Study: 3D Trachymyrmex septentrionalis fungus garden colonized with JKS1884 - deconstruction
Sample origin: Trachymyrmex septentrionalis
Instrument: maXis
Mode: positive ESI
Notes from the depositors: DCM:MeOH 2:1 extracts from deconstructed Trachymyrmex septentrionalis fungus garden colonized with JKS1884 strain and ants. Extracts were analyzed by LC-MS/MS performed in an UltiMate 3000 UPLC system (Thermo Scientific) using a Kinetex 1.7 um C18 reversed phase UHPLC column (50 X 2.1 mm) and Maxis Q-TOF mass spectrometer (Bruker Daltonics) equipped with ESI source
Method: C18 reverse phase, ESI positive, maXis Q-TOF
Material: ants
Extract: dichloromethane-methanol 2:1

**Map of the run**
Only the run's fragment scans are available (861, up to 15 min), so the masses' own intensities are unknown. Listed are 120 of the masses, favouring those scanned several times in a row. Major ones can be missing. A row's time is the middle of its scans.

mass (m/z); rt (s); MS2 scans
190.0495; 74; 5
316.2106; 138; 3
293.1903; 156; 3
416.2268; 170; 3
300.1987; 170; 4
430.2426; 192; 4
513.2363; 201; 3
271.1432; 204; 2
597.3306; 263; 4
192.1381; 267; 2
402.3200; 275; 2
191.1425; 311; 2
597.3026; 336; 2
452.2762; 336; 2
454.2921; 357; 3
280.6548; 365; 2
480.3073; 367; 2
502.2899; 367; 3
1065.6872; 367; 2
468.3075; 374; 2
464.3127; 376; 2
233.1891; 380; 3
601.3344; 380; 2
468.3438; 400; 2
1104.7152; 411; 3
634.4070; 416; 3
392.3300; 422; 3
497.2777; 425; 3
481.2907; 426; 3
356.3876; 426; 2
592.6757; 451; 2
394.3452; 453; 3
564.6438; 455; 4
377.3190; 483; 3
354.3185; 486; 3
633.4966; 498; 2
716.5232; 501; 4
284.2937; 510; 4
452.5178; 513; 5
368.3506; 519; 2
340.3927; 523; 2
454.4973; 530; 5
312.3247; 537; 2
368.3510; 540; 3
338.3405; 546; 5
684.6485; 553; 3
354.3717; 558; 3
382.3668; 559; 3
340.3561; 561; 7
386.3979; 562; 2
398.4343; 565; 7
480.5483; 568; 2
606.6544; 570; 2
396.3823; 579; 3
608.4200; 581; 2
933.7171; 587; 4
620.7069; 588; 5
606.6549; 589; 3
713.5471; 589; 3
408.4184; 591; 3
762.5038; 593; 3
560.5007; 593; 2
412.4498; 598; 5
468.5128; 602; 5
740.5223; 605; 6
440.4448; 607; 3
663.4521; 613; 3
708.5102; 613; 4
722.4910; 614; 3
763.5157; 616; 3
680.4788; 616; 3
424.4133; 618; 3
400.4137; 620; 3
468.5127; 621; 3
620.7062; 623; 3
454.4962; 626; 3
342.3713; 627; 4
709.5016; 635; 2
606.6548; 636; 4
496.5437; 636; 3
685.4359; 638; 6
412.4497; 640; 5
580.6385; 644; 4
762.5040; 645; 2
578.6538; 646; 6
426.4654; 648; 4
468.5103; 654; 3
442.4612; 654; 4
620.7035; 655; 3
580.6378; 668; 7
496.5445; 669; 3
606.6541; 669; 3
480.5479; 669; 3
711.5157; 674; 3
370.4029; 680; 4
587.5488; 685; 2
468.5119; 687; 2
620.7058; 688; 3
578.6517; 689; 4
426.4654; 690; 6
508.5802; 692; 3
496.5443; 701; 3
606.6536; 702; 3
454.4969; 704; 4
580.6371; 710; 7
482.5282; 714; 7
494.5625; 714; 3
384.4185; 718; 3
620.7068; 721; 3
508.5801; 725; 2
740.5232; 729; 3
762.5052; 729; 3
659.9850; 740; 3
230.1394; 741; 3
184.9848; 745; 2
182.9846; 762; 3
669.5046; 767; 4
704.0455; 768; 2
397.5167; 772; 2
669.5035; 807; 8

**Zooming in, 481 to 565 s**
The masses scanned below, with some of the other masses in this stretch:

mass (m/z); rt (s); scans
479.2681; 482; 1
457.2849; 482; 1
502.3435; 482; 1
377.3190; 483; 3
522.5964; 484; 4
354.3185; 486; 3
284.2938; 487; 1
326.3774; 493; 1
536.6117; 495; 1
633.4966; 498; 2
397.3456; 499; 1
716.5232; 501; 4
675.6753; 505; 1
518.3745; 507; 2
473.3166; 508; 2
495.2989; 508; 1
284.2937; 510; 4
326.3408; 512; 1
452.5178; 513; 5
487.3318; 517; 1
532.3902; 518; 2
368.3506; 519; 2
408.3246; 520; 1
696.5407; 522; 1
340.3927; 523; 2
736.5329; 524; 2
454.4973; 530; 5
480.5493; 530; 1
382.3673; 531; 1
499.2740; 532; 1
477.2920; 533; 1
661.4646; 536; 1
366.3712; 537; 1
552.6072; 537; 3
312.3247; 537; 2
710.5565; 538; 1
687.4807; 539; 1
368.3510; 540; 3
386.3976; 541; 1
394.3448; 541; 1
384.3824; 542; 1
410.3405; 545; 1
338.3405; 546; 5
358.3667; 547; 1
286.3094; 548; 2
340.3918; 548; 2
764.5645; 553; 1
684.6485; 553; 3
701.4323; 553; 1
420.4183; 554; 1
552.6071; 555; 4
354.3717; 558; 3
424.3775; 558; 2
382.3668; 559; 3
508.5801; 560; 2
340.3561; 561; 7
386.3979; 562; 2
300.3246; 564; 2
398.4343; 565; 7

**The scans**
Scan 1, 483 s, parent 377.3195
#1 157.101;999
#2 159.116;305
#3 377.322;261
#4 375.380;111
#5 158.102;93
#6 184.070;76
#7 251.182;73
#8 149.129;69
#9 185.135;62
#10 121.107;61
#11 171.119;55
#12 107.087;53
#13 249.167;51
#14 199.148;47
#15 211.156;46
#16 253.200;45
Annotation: The ion is C28H41+. A better scan would help confirm this. Estimated probability 0.90.
Peak assignments: 377.322: precursor; 199.148: C15H19+; 159.116: C12H15+; 157.101: C12H13+

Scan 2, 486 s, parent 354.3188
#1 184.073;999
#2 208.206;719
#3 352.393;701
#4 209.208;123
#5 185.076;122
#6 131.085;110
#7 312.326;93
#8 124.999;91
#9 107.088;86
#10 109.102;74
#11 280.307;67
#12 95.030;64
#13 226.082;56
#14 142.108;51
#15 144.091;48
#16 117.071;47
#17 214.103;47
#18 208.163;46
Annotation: By mass alone: 131.085 C10H11+, 109.102 C8H13+.

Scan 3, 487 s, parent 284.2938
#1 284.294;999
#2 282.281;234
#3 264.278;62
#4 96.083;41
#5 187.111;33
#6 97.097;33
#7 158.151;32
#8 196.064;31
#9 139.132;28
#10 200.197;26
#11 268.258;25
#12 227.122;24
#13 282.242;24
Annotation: The ion is C18H38NO+.

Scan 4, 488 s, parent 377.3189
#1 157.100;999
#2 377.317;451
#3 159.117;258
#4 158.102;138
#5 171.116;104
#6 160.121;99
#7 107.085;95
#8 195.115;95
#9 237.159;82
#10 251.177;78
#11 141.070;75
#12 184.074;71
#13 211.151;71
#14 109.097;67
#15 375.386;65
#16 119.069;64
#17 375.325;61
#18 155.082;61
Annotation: The ion is C28H41+. A better scan would help confirm this.

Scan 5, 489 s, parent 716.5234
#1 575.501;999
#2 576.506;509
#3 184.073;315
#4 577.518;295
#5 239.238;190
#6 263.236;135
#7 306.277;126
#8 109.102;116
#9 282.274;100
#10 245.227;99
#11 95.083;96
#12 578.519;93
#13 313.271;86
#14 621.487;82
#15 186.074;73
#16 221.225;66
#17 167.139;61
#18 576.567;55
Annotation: The ion is C39H75NO8P+. A better scan would help confirm this.

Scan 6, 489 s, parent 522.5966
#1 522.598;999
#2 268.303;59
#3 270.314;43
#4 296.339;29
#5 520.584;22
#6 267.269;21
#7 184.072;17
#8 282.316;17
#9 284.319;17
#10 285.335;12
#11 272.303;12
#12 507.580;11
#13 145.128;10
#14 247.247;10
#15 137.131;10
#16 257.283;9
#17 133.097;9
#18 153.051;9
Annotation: Best ion formula, uncertain: C36H76N+.

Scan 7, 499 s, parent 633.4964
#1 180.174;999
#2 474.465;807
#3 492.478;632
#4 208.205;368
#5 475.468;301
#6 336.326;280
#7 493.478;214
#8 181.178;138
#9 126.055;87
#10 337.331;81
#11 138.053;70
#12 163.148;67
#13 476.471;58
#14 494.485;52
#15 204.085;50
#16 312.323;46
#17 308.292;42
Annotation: Neutral losses: C2H8NO4P to 492.478. By mass alone: 163.148 C12H19+, 126.055 C6H8NO2+.

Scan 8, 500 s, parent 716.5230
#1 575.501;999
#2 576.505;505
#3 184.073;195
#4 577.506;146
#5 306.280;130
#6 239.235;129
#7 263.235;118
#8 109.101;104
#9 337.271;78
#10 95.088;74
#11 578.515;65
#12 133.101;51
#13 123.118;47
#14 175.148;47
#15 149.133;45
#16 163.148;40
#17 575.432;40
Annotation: The ion is C39H75NO8P+.

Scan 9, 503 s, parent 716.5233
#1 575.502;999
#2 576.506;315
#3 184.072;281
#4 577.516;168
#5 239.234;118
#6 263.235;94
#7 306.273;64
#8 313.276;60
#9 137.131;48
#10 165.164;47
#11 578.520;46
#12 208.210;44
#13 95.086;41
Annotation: The ion is C39H75NO8P+. Estimated probability 0.97. Class: Glycerophospholipids. A better scan would help confirm this.
Peak assignments: 575.502: C37H67O4+; 165.164: C12H21+; 95.086: C7H11+

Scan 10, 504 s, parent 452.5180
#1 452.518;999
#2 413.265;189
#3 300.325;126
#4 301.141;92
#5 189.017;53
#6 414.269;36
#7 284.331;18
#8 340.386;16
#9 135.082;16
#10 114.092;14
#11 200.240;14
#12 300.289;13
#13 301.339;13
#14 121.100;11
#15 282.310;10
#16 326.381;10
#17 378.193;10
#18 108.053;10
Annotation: Best ion formula, uncertain: C31H66N+. A better scan would help confirm this.

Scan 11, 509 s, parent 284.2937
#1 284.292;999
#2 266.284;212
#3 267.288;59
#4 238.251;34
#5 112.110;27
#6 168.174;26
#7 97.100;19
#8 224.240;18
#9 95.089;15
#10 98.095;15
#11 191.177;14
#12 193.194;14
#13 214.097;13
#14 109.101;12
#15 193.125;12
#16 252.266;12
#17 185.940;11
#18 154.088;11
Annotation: Neutral losses: H2O to 266.284. Tentative formulas, best first: C18H38NO+, score 0.68. If right, neutral C18H37NO, [M+H]+. Under C18H38NO+: assigned product ions: 266.284 C18H36N+, 168.174 C11H22N+, 109.101 C8H13+.

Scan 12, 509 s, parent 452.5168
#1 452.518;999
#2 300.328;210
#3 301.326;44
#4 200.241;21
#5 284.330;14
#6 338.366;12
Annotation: Best ion formula, uncertain: C31H66N+. A better scan would help confirm this.

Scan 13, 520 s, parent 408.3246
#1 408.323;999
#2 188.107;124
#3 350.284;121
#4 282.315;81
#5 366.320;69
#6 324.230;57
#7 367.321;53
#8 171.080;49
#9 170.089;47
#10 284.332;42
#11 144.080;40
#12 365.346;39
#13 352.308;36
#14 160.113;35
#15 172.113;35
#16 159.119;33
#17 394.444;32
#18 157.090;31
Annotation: By mass alone: 172.113 C12H14N+, 160.113 C11H14N+. Tentative formulas, best first: C21H47NO4P+, score 0.10.

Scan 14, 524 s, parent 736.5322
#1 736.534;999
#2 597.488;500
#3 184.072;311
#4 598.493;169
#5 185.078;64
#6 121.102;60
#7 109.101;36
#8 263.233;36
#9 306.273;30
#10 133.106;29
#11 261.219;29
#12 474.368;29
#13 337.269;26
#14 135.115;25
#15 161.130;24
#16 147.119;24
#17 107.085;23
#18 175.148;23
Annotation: By mass alone: 121.102 C9H13+, 109.101 C8H13+.

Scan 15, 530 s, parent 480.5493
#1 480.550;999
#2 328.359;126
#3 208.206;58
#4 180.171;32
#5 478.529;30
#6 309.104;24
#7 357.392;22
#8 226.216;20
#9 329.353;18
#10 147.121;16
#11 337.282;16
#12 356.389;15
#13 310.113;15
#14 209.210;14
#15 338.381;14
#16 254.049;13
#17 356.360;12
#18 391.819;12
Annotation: Best ion formula, uncertain: C33H70N+.

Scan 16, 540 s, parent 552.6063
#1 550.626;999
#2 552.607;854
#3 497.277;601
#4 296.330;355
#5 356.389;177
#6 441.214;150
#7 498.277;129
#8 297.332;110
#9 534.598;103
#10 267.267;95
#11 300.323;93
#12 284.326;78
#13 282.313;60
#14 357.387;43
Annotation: Best ion formula, uncertain: C37H78NO+. Much of the strong signal is not assigned to this ion.

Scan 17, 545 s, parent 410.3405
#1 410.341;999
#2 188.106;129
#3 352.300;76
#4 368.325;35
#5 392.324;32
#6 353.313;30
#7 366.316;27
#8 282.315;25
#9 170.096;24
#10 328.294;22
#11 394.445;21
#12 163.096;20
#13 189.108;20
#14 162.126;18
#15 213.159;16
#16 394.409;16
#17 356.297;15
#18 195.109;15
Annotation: Tentative formulas, best first: C28H44NO+, score 0.33.

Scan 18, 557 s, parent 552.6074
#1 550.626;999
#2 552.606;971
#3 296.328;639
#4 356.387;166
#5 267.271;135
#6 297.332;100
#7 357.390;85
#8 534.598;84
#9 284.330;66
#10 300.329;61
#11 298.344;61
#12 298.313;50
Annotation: Best ion formula, uncertain: C37H78NO+. Much of the strong signal is not assigned to this ion.

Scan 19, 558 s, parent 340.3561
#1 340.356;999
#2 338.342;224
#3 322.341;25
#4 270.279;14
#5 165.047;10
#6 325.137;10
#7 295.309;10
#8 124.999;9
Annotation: Tentative formulas, best first: C22H46NO+, score 0.51. If right, neutral C22H45NO, [M+H]+.

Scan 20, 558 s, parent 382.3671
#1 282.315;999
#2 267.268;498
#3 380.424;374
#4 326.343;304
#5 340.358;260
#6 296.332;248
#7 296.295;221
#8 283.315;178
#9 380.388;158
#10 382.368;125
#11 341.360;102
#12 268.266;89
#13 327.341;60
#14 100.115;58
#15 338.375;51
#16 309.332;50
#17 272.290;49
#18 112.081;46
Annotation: Best ion formula, uncertain: C24H48NO2+. Estimated probability 0.90.
Peak assignments: 382.368: precursor; 340.358: C22H46NO+ (C2H2O lost); 326.343: C21H44NO+ (C3H4O lost); 296.332: C20H42N+ (C4H6O2 lost); 296.295: C19H38NO+ (C5H10O lost); 282.315: C19H40N+; 267.268: C18H35O+

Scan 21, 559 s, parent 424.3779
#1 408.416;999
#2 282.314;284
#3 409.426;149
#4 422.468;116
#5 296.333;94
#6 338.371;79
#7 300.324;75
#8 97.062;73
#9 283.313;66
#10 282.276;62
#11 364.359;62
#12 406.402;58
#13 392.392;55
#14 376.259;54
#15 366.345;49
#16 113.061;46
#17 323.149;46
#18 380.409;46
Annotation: Best ion formula, uncertain: C26H50NO3+. Much of the strong signal is not assigned to this ion.

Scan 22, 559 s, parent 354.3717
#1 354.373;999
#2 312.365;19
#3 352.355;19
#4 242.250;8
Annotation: The ion is C23H48NO+. A better scan would help confirm this.

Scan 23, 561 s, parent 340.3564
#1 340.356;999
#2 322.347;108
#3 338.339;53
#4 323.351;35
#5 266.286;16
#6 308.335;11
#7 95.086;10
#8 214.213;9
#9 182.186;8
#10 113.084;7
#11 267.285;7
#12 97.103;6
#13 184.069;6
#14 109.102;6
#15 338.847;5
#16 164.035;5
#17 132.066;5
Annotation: C22H46NO+; most likely C22H45NO as [M+H]+. No structure assigned. Estimated probability 0.86.
Peak assignments: 340.356: precursor; 322.347: C22H44N+ (H2O lost); 266.286: C18H36N+ (C4H10O lost); 109.102: C8H13+; 95.086: C7H11+
Possible structures for C22H45NO [M+H]+ (probability): 3-[[(Z)-nonadec-10-enyl]amino]propan-1-ol, CCCCCCCCC=CCCCCCCCCCNCCCO: 13%; 2-[[(Z)-icos-11-enyl]amino]ethanol, CCCCCCCCC=CCCCCCCCCCCNCCO: 11%; CCCCCCCCC=CCCCCCCCCCNCC(C)O (in silico): 10%; not listed: 66%

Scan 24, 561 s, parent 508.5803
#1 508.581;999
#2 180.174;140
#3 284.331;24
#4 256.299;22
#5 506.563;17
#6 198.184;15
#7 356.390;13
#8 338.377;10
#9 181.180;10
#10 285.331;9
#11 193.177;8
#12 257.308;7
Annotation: Tentative formulas, best first: C35H74N+, score 0.43.

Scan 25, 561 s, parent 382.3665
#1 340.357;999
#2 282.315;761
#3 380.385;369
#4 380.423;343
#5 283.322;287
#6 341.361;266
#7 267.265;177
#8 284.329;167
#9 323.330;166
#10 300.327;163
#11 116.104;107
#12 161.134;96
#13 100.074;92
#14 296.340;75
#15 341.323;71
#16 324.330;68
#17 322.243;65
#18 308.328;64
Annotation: The ion is C24H48NO2+. A better scan would help confirm this. Estimated probability 0.97.
Peak assignments: 340.357: C22H46NO+ (C2H2O lost); 323.330: C22H43O+ (C2H5NO lost); 300.327: C19H42NO+ (C5H6O lost); 282.315: C19H40N+

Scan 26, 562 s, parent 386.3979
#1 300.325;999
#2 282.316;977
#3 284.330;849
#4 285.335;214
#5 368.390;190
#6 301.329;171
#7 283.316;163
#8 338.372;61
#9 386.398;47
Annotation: Best ion formula, uncertain: C24H52NO2+. This ion alone may not settle the call. Estimated probability 0.73.
Peak assignments: 386.398: precursor; 368.390: C24H50NO+ (H2O lost); 284.330: C19H42N+; 282.316: C19H40N+

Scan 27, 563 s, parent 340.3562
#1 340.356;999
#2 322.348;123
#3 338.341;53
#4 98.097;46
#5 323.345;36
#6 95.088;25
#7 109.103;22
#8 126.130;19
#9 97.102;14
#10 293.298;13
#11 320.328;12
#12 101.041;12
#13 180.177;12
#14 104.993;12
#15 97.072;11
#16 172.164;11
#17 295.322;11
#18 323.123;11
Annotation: Neutral losses: H2O to 322.348. Tentative formulas, best first: C22H46NO+, score 0.90. If right, neutral C22H45NO, [M+H]+. Under C22H46NO+: fragments: 322.348 C22H44N+, 98.097 C6H12N+, 97.102 C7H13+.

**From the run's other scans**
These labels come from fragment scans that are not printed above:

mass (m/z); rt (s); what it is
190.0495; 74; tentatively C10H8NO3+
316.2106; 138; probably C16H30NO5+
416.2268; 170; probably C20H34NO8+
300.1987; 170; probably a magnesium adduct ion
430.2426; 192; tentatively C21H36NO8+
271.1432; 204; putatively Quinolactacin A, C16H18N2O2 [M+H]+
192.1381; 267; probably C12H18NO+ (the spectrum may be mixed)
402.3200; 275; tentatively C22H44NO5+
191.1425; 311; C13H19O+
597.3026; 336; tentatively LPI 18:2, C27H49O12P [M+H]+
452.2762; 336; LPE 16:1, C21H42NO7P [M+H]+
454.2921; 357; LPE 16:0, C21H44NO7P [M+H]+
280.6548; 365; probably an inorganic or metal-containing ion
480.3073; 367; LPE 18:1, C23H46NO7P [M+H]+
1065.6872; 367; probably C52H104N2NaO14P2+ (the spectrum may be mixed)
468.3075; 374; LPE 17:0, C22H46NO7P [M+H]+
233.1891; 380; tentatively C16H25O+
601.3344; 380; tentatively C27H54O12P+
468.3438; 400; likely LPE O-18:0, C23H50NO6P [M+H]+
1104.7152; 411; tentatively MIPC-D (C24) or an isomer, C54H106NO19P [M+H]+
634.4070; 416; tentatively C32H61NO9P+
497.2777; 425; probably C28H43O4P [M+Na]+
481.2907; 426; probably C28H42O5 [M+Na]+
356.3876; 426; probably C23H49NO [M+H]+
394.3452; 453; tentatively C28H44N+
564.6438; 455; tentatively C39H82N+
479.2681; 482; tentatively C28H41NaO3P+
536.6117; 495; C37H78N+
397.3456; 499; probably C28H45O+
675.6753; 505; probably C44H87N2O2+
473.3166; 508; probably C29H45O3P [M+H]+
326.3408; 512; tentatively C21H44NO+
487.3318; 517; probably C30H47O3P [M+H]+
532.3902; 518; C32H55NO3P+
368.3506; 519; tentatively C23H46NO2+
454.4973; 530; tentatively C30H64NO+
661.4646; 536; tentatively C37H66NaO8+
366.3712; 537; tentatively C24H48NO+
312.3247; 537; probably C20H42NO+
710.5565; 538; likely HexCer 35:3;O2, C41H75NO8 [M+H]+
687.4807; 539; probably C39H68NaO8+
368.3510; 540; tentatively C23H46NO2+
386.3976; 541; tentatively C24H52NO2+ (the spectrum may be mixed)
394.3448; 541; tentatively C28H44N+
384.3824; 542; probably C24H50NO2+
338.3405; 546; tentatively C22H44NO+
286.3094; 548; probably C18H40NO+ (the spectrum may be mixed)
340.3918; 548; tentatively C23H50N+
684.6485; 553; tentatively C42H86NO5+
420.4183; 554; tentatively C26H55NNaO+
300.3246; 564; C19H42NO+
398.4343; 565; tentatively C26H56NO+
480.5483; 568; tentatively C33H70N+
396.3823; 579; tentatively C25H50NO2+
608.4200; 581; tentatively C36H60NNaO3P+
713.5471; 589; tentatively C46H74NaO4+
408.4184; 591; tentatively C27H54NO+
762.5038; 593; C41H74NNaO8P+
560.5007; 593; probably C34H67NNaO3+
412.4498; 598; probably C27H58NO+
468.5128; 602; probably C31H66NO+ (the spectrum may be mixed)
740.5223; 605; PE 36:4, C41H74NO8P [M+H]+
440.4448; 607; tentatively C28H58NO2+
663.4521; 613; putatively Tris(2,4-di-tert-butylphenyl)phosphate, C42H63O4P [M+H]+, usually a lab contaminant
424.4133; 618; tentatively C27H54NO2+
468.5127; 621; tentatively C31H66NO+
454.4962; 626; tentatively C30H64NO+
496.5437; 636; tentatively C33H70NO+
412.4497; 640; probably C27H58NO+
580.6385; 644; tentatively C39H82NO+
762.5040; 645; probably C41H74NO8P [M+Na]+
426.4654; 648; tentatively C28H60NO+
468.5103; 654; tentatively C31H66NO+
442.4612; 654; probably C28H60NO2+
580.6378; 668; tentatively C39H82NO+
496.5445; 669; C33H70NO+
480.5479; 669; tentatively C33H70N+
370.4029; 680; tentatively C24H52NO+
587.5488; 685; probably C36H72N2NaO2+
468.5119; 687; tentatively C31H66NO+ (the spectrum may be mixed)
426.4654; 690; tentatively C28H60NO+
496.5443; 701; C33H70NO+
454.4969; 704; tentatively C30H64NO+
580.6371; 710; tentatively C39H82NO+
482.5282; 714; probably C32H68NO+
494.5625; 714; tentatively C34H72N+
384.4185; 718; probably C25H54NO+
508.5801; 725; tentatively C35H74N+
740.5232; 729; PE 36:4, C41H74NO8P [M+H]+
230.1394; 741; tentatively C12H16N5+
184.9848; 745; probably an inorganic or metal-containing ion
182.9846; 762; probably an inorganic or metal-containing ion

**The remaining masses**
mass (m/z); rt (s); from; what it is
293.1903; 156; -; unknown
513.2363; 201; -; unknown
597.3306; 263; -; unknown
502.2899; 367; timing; probably [M+Na]+ of the molecule that gives 480.3073 (LPE 18:1)
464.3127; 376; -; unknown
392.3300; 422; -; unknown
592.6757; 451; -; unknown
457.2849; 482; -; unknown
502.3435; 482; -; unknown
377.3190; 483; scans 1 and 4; probably C28H41+
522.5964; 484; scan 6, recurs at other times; tentatively C36H76N+ (perhaps background, or a peak's tail)
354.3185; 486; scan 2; unknown
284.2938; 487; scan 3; probably C18H38NO+
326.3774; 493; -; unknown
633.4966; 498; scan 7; unknown
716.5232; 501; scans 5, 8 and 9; probably C39H75NO8P+
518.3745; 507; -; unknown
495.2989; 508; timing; probably [M+Na]+ of the molecule that gives 473.3166 (C29H45O3P)
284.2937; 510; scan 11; unknown
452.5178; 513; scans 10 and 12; tentatively C31H66N+
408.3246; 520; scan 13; unknown
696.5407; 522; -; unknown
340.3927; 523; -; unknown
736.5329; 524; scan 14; unknown
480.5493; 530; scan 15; tentatively C33H70N+
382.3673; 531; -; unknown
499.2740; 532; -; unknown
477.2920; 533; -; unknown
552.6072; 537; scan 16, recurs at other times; tentatively C37H78NO+ (the spectrum may be mixed) (perhaps background, or a peak's tail)
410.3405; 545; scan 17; unknown
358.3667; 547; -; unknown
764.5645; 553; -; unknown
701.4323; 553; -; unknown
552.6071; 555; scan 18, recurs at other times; tentatively C37H78NO+ (the spectrum may be mixed) (perhaps background, or a peak's tail)
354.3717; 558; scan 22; probably C23H48NO+
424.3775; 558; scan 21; tentatively C26H50NO3+ (the spectrum may be mixed)
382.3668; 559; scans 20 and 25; tentatively C24H48NO2+
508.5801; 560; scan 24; unknown
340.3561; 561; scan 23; probably C22H45NO [M+H]+
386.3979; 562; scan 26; tentatively C24H52NO2+
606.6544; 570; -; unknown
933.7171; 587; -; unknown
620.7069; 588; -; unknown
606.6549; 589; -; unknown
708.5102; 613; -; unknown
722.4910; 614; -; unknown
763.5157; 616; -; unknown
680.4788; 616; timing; probably [M+NH4]+ of the molecule that gives 663.4521 (putatively Tris(2,4-di-tert-butylphenyl)phosphate), usually a lab contaminant
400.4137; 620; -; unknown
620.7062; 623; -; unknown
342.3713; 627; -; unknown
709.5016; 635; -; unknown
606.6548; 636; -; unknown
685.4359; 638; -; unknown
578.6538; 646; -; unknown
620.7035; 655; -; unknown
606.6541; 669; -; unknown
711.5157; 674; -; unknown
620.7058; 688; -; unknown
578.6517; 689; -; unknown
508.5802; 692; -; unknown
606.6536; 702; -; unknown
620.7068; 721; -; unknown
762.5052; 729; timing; probably [M+Na]+ of the molecule that gives 740.5232 (PE 36:4)
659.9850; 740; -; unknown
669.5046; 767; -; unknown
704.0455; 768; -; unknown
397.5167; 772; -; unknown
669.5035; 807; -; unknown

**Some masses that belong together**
- At 367 s, 2 masses probably come from one molecule, LPE 18:1 (C23H46NO7P): 480.3073 [M+H]+ and 502.2899 [M+Na]+.
- At 508 s, 2 masses probably come from one molecule, C29H45O3P: 473.3166 [M+H]+ and 495.2989 [M+Na]+.
- At 613 s, 2 masses probably come from one molecule, putatively Tris(2,4-di-tert-butylphenyl)phosphate (C42H63O4P), usually a lab contaminant: 663.4521 [M+H]+ and 680.4788 [M+NH4]+.
- At 729 s, 2 masses probably come from one molecule, PE 36:4 (C41H74NO8P): 740.5232 [M+H]+ and 762.5052 [M+Na]+.